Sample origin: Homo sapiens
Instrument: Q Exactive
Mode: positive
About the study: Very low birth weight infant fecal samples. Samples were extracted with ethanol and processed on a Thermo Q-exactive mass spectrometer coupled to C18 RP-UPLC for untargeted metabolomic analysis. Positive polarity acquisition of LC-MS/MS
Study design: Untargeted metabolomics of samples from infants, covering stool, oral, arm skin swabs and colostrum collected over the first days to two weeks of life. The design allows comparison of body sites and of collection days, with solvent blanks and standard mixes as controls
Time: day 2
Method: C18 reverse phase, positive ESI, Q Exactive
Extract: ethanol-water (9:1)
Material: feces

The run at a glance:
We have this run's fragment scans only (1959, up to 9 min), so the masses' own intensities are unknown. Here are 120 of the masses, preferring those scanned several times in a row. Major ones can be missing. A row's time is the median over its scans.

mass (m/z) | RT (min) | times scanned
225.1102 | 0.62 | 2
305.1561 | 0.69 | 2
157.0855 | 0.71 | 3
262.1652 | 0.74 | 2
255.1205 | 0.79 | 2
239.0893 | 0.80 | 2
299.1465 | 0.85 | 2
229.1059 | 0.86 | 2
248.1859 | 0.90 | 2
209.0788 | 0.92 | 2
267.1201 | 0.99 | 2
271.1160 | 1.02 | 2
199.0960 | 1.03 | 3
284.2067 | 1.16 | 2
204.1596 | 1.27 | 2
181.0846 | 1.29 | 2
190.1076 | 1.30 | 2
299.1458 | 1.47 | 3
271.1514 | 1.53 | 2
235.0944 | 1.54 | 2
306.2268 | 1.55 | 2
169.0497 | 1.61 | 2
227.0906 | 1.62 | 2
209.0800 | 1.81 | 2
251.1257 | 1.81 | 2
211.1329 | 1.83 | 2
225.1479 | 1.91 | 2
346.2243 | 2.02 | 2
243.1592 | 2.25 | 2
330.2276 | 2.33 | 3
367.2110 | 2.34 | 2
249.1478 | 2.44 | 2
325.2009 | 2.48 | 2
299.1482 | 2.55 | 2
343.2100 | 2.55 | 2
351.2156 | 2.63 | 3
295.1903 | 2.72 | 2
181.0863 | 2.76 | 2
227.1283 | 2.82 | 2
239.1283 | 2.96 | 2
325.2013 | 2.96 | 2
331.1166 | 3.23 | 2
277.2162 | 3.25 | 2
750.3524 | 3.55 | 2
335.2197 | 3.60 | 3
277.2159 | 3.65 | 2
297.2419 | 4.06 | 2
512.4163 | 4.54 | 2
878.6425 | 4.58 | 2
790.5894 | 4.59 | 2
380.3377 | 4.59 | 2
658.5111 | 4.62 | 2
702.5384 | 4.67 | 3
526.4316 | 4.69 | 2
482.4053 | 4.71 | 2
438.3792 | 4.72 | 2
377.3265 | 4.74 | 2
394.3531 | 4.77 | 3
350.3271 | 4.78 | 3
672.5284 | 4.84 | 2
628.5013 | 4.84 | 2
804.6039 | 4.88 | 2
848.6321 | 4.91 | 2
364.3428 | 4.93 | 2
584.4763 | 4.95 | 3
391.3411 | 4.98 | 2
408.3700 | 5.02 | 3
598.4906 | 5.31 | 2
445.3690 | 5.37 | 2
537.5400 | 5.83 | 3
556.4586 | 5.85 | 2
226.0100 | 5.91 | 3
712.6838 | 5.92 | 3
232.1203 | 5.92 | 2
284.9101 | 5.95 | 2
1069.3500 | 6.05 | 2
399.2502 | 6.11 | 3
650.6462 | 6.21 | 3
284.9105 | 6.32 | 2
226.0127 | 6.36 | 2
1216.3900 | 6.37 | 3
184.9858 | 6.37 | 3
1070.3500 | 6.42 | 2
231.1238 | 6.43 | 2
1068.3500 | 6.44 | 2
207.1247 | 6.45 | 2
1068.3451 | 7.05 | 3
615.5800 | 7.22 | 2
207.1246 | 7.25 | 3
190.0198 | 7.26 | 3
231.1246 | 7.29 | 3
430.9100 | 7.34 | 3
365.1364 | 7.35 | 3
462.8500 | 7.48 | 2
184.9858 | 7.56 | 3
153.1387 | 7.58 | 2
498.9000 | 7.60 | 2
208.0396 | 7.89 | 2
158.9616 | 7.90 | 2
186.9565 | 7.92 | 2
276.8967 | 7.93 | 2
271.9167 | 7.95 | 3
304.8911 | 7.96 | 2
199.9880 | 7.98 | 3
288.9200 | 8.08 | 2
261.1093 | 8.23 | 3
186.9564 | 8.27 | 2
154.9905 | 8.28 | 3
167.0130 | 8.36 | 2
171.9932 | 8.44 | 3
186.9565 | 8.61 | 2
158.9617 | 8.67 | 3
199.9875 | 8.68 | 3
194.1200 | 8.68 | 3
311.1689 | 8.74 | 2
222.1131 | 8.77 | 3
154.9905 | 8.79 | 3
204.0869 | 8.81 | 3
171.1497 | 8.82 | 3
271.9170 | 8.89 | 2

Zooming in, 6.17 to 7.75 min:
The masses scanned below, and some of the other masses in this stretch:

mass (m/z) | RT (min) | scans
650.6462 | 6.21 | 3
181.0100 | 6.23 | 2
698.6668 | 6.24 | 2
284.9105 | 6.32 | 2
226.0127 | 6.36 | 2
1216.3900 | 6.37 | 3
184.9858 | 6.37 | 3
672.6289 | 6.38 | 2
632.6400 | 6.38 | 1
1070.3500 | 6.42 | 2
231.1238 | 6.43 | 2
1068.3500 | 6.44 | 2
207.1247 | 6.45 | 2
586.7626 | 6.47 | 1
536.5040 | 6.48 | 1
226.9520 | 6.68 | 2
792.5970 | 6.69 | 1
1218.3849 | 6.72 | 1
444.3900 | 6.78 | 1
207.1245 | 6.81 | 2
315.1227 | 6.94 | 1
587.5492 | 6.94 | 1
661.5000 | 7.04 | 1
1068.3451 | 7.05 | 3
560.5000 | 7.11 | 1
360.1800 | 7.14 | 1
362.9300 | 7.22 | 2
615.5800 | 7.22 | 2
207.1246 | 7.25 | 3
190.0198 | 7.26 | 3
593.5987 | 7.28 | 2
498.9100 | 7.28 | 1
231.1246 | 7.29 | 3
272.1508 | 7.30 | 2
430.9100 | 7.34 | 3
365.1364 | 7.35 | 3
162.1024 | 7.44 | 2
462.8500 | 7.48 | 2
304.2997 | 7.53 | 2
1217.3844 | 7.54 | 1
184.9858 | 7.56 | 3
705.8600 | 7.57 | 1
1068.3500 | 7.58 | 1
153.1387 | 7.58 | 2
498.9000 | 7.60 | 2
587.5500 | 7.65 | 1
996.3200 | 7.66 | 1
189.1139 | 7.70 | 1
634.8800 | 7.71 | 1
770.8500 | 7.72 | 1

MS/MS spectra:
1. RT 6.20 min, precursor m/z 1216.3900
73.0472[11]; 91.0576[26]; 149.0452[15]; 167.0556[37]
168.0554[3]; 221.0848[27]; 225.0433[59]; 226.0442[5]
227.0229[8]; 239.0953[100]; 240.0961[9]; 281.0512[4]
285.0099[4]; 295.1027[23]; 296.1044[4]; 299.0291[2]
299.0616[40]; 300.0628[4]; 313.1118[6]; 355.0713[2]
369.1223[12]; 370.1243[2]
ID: Likely siloxane background ion.

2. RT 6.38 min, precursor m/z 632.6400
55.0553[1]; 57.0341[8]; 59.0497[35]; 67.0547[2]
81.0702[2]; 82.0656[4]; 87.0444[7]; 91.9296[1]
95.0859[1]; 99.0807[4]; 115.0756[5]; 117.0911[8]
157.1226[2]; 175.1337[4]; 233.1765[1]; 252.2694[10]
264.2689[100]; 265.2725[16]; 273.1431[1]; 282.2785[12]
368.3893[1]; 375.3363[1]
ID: Low-mass fragments fit 87.0444 C4H7O2+, 59.0497 C3H7O+, 57.0341 C3H5O+. No confident formula. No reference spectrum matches.

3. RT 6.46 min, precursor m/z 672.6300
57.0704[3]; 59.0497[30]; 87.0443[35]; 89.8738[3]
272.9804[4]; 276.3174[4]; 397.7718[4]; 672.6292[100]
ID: Likely the lipid Cer 42:1;O2 (C42H83NO3, [M+Na]+). This ion alone may not settle the call.
Peaks: 672.6292 C42H83NNaO3+ precursor | 87.0443 C4H7O2+ | 59.0497 C3H7O+ | 57.0704 C4H9+

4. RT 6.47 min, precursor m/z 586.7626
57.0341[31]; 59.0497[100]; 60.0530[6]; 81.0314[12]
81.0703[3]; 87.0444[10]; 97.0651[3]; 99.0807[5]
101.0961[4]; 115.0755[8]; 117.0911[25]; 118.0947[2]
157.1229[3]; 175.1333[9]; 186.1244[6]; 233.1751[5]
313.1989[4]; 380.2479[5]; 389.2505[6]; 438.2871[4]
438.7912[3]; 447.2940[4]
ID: Low-mass fragments fit 87.0444 C4H7O2+, 59.0497 C3H7O+, 57.0341 C3H5O+. No confident formula. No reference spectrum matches.

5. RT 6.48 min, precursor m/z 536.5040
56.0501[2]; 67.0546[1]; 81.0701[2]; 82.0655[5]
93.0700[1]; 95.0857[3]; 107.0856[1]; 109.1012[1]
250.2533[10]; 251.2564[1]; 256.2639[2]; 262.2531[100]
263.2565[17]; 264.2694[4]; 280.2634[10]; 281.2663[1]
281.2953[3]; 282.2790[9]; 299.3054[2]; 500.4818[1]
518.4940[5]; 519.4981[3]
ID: Tentatively the lipid Cer 34:2;O2 (C34H65NO3, [M+H]+).
Peaks: 518.4940 C34H64NO2+ | 282.2790 C18H36NO+ | 280.2634 C18H34NO+ | 262.2531 C18H32N+ | 250.2533 C17H32N+ | 82.0655 C5H8N+

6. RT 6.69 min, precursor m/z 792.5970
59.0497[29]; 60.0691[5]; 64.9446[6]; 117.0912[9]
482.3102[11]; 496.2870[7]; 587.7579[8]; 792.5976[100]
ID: Likely formula C44H83NO9 ([M+Na]+, ion C44H83NNaO9+). This scan alone may not settle the call.
Peaks: 792.5976 C44H83NNaO9+ precursor | 496.2870 C24H43NNaO8+ | 117.0912 C6H13O2+ | 59.0497 C3H7O+

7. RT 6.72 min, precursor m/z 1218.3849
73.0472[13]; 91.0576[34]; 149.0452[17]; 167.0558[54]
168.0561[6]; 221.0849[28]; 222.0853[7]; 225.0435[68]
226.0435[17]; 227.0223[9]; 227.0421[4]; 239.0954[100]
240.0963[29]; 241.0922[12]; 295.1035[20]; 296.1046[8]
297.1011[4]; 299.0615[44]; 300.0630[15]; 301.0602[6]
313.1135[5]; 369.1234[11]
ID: Likely siloxane background ion.

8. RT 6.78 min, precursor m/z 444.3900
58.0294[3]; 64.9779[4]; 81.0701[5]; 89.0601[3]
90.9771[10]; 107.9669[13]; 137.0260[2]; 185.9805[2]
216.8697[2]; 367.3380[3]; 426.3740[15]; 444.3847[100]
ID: Low-mass fragments fit 89.0601 C4H9O2+, 81.0701 C6H9+, 58.0294 C2H4NO+. Commonly read as 89.0601 (polyethylene glycol unit), though other structures fit. No confident formula. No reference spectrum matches.

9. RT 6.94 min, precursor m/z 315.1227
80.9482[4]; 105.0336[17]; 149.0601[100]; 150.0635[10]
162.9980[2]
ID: [M+H]+ of C18H18O5, probably Diethylene glycol dibenzoate, O=C(OCCOCCOC(=O)c1ccccc1)c1ccccc1.
Peaks: 149.0601 C9H9O2+ | 105.0336 C7H5O+ benzoyl
Chance of each structure for C18H18O5 [M+H]+: Diethylene glycol dibenzoate, O=C(OCCOCCOC(=O)c1ccccc1)c1ccccc1, p=0.84 | none of these, p=0.16

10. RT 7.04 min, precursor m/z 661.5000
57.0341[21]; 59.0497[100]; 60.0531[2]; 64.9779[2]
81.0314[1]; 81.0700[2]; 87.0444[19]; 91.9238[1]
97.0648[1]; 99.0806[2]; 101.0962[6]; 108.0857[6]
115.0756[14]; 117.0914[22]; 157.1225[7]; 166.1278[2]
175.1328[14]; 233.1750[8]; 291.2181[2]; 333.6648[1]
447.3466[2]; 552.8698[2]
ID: Low-mass fragments fit 87.0444 C4H7O2+, 59.0497 C3H7O+, 57.0341 C3H5O+. Candidate ion formulas, none certain: C35H69N2O9+ 0.21; C40H69O7+ 0.15. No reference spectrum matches.

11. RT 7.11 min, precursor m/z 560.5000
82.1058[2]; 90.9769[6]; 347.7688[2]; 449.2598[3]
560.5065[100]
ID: Composition C34H67NNaO3+; not identified further. This ion alone may not settle the call.

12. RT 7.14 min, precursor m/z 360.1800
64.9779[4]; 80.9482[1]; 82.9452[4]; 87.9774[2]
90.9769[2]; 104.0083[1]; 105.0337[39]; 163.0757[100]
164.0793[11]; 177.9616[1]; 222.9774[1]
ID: Tentatively Di(propylene glycol) dibenzoate, CC(COCC(C)OC(=O)c1ccccc1)OC(=O)c1ccccc1 (C20H22O5, [M+NH4]+). Likely class: Benzene and substituted derivatives.
Peaks: 163.0757 C10H11O2+ | 105.0337 C7H5O+
Chance of each structure for C20H22O5 [M+NH4]+: Di(propylene glycol) dibenzoate, CC(COCC(C)OC(=O)c1ccccc1)OC(=O)c1ccccc1, p=0.63 | 2-(2-benzoyloxypropoxy)propyl benzoate, CC(COC(=O)c1ccccc1)OCC(C)OC(=O)c1ccccc1, p=0.14 | 2-(1-benzoyloxypropan-2-yloxy)propyl benzoate, CC(COC(=O)c1ccccc1)OC(C)COC(=O)c1ccccc1, p=0.06 | 3-(3-benzoyloxypropoxy)propyl benzoate, O=C(OCCCOCCCOC(=O)c1ccccc1)c1ccccc1, p=0.04 | none of these, p=0.13

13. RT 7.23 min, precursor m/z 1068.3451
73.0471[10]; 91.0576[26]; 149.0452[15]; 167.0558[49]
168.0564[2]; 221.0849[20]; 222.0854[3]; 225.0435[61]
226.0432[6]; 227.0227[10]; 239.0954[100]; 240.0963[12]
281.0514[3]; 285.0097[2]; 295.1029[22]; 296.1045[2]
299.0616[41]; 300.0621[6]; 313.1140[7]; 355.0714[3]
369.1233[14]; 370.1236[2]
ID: Likely siloxane background ion.

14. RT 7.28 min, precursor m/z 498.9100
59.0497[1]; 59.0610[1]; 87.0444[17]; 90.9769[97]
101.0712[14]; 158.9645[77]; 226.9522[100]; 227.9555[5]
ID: Likely inorganic or metal-containing ion.

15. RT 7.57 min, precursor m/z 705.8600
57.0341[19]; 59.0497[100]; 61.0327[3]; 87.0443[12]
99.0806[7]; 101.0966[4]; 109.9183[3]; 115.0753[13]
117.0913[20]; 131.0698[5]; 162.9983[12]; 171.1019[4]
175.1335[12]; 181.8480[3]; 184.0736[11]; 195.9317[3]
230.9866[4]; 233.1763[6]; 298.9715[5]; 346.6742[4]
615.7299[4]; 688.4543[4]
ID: Low-mass fragments fit 87.0443 C4H7O2+, 59.0497 C3H7O+, 57.0341 C3H5O+. No confident formula. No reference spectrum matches.

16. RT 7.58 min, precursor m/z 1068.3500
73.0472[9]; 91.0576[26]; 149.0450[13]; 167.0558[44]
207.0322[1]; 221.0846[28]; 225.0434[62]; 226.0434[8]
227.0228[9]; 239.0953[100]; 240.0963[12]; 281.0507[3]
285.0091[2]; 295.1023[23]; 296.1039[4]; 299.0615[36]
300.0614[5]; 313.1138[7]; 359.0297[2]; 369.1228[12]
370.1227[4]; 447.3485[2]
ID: Likely siloxane background ion.

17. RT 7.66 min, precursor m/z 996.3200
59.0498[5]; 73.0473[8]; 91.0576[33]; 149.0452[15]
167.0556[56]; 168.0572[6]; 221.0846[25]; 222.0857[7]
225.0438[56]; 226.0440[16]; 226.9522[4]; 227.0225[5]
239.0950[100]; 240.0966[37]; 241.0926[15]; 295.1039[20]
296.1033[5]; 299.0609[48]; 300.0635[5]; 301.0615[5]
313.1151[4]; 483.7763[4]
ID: Likely siloxane background ion.

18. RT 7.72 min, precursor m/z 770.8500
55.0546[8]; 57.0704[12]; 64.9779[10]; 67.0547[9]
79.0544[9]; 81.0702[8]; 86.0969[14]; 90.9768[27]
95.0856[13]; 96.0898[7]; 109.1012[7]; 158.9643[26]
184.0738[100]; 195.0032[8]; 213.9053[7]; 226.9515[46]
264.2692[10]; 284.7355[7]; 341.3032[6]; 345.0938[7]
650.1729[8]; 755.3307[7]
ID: Low-mass fragments fit 109.1012 C8H13+, 95.0856 C7H11+, 86.0969 C5H12N+, 81.0702 C6H9+, 79.0544 C6H7+, 67.0547 C5H7+, 57.0704 C4H9+, 55.0546 C4H7+. No confident formula. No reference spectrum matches.

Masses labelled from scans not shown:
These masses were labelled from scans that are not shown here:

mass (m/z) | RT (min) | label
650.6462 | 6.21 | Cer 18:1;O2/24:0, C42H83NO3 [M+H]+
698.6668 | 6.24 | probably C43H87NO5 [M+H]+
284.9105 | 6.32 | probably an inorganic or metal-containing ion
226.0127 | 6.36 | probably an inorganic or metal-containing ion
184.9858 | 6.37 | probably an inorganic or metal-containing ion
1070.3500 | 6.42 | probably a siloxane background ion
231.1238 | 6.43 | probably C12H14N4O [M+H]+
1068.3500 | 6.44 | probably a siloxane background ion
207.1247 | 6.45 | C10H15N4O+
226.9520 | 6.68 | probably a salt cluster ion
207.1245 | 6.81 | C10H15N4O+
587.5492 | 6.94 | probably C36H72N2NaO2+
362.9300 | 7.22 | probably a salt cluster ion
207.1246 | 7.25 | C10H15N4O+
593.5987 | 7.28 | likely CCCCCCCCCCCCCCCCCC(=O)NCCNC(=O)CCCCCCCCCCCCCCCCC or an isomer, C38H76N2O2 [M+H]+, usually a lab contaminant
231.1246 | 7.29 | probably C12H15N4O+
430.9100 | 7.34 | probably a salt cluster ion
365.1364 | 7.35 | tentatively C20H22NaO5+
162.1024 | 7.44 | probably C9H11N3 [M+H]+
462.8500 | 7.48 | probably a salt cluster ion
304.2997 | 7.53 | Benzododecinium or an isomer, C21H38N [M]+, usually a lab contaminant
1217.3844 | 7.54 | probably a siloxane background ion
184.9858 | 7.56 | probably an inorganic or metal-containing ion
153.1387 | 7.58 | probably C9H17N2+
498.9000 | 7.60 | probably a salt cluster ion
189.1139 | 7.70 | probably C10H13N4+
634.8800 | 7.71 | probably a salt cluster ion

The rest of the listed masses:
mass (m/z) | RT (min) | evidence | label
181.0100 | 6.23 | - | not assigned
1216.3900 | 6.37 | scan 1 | probably a siloxane background ion
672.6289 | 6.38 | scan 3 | likely Cer 42:1;O2, C42H83NO3 [M+Na]+
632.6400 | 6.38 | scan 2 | not assigned
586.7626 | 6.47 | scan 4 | not assigned
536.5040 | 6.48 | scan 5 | tentatively Cer 34:2;O2, C34H65NO3 [M+H]+
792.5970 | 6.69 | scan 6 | probably C44H83NO9 [M+Na]+
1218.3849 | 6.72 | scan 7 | probably a siloxane background ion
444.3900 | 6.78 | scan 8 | not assigned
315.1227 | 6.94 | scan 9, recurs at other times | likely Diethylene glycol dibenzoate, C18H18O5 [M+H]+, usually a lab contaminant (perhaps background, or a peak's tail)
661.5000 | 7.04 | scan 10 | not assigned
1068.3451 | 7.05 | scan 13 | probably a siloxane background ion
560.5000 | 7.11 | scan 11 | probably C34H67NNaO3+
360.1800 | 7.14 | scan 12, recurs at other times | tentatively Di(propylene glycol) dibenzoate, C20H22O5 [M+NH4]+, usually a lab contaminant (perhaps background, or a peak's tail)
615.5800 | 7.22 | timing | probably [M+Na]+ of the molecule that gives 593.5987 (C38H76N2O2), usually a lab contaminant
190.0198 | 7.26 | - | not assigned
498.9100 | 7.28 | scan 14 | probably an inorganic or metal-containing ion
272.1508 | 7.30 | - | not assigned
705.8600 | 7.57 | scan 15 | not assigned
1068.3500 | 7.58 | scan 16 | probably a siloxane background ion
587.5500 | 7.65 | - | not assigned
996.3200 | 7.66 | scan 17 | probably a siloxane background ion
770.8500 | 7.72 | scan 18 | not assigned

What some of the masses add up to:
- At 7.28 min, 2 masses probably come from one molecule, likely CCCCCCCCCCCCCCCCCC(=O)NCCNC(=O)CCCCCCCCCCCCCCCCC or an isomer (C38H76N2O2), usually a lab contaminant: 593.5987 [M+H]+ and 615.5800 [M+Na]+.